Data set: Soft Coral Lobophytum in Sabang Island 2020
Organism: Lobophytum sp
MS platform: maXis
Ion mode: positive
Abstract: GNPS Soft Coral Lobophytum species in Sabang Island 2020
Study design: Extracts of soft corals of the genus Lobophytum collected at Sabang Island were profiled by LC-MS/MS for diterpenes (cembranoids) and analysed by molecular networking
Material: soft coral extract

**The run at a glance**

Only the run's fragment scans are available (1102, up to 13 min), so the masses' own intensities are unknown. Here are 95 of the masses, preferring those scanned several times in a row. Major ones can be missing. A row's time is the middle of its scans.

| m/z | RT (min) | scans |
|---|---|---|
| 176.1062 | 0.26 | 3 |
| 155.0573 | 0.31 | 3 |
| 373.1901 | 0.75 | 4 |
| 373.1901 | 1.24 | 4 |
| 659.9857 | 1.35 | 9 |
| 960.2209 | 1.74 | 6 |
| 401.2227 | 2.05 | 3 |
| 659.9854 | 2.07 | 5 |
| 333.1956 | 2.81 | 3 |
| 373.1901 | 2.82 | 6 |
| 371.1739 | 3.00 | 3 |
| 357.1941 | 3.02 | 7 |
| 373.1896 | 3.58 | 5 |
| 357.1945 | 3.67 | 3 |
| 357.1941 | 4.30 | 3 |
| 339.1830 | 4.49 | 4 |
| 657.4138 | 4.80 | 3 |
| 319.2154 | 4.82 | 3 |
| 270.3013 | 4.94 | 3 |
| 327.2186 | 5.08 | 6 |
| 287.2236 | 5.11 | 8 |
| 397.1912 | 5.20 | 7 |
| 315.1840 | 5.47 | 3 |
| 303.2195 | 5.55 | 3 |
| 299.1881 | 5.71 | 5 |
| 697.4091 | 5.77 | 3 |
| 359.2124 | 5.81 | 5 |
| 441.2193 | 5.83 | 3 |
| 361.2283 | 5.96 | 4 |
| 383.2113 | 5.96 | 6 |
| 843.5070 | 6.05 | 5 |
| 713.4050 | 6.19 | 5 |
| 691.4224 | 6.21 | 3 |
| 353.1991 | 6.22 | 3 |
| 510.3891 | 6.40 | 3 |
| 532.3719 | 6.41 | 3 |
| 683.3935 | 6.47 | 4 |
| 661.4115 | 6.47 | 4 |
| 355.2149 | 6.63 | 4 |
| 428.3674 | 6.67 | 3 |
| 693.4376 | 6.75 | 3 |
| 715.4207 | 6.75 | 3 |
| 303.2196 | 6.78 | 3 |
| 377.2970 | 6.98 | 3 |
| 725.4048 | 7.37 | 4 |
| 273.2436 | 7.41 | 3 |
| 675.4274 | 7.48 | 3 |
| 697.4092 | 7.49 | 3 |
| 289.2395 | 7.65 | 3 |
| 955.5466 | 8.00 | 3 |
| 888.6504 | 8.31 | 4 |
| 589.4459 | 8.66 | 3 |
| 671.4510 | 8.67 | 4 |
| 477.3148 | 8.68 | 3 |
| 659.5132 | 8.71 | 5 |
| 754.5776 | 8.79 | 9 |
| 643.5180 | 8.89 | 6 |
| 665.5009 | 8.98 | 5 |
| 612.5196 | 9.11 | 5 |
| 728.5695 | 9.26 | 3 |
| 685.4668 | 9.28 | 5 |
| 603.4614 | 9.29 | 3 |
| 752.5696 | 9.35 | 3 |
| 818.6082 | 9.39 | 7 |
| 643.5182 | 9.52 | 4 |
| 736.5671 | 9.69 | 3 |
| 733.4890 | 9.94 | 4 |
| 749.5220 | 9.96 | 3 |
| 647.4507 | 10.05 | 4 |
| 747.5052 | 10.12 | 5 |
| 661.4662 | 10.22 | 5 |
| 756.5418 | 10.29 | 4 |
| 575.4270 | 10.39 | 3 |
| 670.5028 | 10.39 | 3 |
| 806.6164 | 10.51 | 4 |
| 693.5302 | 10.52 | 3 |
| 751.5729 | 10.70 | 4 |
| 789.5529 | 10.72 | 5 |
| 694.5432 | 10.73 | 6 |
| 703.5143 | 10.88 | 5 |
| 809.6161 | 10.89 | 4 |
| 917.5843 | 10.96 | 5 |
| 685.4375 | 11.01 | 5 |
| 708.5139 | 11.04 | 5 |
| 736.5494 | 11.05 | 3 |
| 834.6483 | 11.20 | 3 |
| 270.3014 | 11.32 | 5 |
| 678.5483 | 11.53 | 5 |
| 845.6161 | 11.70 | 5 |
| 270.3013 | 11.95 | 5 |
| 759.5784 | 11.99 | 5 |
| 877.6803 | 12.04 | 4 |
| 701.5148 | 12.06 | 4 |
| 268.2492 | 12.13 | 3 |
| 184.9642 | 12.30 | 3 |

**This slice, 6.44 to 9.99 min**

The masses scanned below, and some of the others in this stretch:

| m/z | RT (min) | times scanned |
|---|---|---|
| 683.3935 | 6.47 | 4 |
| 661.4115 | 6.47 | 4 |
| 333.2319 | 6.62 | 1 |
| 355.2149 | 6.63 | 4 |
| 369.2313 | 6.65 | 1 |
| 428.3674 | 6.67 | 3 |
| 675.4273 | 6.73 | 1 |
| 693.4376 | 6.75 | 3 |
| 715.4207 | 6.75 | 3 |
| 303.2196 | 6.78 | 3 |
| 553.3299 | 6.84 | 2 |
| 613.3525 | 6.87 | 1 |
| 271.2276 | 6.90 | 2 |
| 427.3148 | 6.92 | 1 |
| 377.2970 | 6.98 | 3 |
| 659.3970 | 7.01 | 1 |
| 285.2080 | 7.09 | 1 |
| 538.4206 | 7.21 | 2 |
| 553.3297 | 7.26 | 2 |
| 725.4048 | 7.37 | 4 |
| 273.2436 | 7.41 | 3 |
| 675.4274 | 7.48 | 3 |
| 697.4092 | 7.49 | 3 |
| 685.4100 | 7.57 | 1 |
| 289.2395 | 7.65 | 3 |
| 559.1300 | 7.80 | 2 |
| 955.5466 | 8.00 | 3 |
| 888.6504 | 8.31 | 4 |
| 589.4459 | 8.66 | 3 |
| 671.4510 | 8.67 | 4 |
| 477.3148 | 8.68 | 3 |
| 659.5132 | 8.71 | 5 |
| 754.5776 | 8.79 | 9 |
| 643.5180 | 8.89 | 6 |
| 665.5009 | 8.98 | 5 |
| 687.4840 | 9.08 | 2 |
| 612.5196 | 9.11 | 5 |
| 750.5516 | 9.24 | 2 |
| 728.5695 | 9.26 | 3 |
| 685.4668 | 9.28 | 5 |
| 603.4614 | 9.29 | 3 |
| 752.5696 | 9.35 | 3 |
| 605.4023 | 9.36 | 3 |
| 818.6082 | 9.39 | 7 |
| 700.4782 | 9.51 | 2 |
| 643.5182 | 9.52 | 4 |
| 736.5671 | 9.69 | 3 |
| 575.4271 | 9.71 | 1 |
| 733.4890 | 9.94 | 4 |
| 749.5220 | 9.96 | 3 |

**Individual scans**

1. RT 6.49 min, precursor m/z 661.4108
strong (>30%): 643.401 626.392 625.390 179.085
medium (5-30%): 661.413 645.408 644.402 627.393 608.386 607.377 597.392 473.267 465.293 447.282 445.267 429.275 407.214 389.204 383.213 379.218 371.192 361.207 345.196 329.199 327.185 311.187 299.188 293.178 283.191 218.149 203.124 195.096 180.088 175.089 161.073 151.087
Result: Mass differences fit 2 H2O to 625.390, 3 H2O to 607.377. Fragments with one fitting formula: 151.087 C8H11N2O+.

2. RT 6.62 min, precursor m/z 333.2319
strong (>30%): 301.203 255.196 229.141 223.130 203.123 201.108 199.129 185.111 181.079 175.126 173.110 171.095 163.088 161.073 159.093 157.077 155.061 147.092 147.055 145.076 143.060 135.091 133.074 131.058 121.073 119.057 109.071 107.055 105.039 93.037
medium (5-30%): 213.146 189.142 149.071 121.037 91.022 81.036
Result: Fragments with one fitting formula: 147.092 C9H11N2+, 145.076 C9H9N2+, 143.060 C9H7N2+.

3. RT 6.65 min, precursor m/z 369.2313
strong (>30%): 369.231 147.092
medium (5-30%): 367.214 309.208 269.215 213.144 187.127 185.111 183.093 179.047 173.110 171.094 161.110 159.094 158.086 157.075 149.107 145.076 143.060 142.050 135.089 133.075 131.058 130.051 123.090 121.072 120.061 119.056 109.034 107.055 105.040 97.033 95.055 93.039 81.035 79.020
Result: Fragments with one fitting formula: 149.107 C9H13N2+, 147.092 C9H11N2+, 145.076 C9H9N2+, 142.050 C6H8NO3+.

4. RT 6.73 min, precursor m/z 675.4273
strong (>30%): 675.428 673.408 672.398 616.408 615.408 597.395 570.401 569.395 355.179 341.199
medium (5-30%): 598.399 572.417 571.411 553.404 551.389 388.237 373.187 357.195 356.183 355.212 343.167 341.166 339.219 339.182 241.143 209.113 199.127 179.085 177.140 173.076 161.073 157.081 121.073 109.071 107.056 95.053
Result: Tentative composition C42H59O7+.

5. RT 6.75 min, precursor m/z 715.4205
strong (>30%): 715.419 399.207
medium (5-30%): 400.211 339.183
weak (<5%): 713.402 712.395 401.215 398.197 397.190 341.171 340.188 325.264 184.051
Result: Tentative composition C42H60NaO8+. This ion alone may not settle the call.

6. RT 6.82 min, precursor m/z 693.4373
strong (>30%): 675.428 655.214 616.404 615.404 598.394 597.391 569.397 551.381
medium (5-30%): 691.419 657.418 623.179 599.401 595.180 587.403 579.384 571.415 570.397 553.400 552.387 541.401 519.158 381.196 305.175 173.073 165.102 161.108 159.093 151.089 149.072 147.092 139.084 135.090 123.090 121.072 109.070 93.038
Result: Tentative composition C42H61O8+. A better scan would help confirm this. Some main peaks are unassigned, so the spectrum may be mixed.

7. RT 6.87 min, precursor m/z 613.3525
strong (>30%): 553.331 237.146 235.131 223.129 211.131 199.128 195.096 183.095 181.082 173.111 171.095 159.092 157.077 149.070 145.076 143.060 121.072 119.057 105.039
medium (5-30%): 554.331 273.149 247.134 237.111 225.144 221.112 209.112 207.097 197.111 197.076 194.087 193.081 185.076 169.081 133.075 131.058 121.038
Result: Mass differences fit C2H4O2 to 553.331. Fragments with one fitting formula: 159.092 C10H11N2+, 145.076 C9H9N2+. Commonly read as 159.092 (tryptophan immonium), though other structures fit.

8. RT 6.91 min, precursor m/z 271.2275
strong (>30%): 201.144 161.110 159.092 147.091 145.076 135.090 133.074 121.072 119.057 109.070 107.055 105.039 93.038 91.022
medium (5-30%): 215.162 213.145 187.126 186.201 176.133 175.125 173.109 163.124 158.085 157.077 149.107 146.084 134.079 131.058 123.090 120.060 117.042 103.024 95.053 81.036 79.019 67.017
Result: Unassigned.

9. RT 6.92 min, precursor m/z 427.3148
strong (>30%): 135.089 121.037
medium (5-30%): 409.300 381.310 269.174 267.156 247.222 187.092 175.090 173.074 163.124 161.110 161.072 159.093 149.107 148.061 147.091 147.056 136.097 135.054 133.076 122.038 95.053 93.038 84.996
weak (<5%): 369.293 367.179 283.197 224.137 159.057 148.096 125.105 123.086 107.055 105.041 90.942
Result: Fragments with one fitting formula: 149.107 C9H13N2+, 136.097 C5H14NO3+, 133.076 C8H9N2+.

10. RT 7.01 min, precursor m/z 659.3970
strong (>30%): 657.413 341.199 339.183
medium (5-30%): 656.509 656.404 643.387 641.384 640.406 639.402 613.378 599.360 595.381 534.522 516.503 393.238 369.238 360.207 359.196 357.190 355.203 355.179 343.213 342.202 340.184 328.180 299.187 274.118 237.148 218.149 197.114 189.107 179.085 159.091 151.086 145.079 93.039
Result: Mass differences fit H2O to 641.384. Fragments with one fitting formula: 151.086 C8H11N2O+.

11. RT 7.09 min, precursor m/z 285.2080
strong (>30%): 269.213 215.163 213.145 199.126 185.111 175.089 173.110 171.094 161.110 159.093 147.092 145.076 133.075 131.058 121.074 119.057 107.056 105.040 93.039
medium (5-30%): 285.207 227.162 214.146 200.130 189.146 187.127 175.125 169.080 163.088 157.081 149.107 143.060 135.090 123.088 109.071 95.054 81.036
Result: Fragments with one fitting formula: 149.107 C9H13N2+, 145.076 C9H9N2+, 143.060 C9H7N2+.

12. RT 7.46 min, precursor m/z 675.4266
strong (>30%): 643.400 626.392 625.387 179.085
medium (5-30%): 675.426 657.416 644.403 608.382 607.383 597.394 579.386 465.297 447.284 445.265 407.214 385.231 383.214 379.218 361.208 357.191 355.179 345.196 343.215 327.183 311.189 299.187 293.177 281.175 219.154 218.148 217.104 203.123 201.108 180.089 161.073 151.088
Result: Mass differences fit H2O to 657.416, CH4O to 643.400.

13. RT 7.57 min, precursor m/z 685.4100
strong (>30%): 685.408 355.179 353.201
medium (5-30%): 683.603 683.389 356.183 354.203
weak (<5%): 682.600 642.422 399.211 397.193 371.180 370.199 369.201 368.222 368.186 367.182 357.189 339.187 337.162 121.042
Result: Tentative composition C41H58NaO7+. This ion alone may not settle the call.

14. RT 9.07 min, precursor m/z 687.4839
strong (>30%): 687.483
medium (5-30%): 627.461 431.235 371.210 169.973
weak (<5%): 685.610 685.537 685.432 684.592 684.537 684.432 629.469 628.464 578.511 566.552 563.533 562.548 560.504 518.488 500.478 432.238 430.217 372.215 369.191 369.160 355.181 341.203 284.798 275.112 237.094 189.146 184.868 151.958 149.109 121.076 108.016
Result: Tentative composition C39H68NaO8+.

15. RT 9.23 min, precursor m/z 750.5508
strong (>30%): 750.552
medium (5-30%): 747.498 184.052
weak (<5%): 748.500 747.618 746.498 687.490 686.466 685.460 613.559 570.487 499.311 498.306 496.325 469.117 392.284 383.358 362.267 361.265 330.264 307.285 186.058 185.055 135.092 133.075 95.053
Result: Tentative composition C41H77NNaO9+. This ion alone may not settle the call.

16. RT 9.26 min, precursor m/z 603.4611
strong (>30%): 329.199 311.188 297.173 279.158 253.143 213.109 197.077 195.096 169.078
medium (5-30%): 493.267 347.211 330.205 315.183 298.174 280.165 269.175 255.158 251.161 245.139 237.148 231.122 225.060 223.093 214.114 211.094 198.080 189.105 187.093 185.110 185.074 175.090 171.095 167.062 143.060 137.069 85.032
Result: Fragments with one fitting formula: 143.060 C9H7N2+.

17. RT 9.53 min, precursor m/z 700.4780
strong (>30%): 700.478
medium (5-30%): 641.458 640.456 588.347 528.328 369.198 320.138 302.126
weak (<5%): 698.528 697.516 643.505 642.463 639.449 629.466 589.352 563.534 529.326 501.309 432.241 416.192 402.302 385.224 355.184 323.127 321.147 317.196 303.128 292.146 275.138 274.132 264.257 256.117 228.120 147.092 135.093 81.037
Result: Mass differences fit C2H4O2 to 640.456. Fragments with one fitting formula: 147.092 C9H11N2+.

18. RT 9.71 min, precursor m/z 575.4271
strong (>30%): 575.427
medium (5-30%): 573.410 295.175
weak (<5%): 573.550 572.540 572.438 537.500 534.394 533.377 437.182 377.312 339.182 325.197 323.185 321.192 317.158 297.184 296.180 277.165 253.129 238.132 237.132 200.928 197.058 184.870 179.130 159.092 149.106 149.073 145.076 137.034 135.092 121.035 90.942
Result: Fragments with one fitting formula: 145.076 C9H9N2+, 135.092 C8H11N2+.

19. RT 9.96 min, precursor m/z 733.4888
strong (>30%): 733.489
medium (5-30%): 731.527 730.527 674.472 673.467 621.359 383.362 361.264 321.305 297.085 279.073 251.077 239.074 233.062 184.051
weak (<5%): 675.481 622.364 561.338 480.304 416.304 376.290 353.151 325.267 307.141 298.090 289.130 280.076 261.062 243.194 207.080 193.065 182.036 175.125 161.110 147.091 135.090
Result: Mass differences fit C2H4O2 to 673.467.

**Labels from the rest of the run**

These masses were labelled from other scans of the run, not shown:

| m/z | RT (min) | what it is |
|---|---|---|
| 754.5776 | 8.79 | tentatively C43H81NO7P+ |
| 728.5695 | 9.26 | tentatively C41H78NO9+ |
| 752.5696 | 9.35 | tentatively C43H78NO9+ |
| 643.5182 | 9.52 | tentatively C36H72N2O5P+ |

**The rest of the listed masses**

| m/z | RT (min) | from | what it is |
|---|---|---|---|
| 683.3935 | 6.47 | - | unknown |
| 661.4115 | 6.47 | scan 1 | unknown |
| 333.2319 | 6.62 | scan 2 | unknown |
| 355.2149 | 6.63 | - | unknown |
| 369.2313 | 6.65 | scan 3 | unknown |
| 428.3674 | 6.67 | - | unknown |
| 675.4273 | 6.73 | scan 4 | tentatively C42H59O7+ |
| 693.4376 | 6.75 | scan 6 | tentatively C42H61O8+ (the spectrum may be mixed) |
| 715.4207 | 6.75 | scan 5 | tentatively C42H60NaO8+ |
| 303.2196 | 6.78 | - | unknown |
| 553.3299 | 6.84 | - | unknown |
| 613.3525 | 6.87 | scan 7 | unknown |
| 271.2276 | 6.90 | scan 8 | unknown |
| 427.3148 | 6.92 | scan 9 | unknown |
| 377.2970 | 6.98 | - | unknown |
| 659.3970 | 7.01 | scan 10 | unknown |
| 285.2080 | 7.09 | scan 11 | unknown |
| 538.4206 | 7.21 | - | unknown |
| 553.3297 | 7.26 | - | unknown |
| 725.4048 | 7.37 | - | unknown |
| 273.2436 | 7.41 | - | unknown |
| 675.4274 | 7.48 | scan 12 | unknown |
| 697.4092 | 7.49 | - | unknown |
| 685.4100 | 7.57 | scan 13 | tentatively C41H58NaO7+ |
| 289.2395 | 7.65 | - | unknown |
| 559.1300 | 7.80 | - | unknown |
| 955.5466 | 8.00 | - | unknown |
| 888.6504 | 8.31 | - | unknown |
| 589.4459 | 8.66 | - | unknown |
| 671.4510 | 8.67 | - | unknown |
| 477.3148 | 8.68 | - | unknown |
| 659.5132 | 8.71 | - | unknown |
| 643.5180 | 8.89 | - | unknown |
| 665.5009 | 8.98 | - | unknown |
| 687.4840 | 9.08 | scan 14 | tentatively C39H68NaO8+ |
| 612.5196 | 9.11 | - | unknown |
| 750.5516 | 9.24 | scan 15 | tentatively C41H77NNaO9+ |
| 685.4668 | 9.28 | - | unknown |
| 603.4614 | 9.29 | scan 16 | unknown |
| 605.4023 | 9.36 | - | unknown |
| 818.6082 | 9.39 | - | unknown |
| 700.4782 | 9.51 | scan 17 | unknown |
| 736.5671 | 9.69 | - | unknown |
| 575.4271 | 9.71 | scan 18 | unknown |
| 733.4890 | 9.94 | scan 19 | unknown |
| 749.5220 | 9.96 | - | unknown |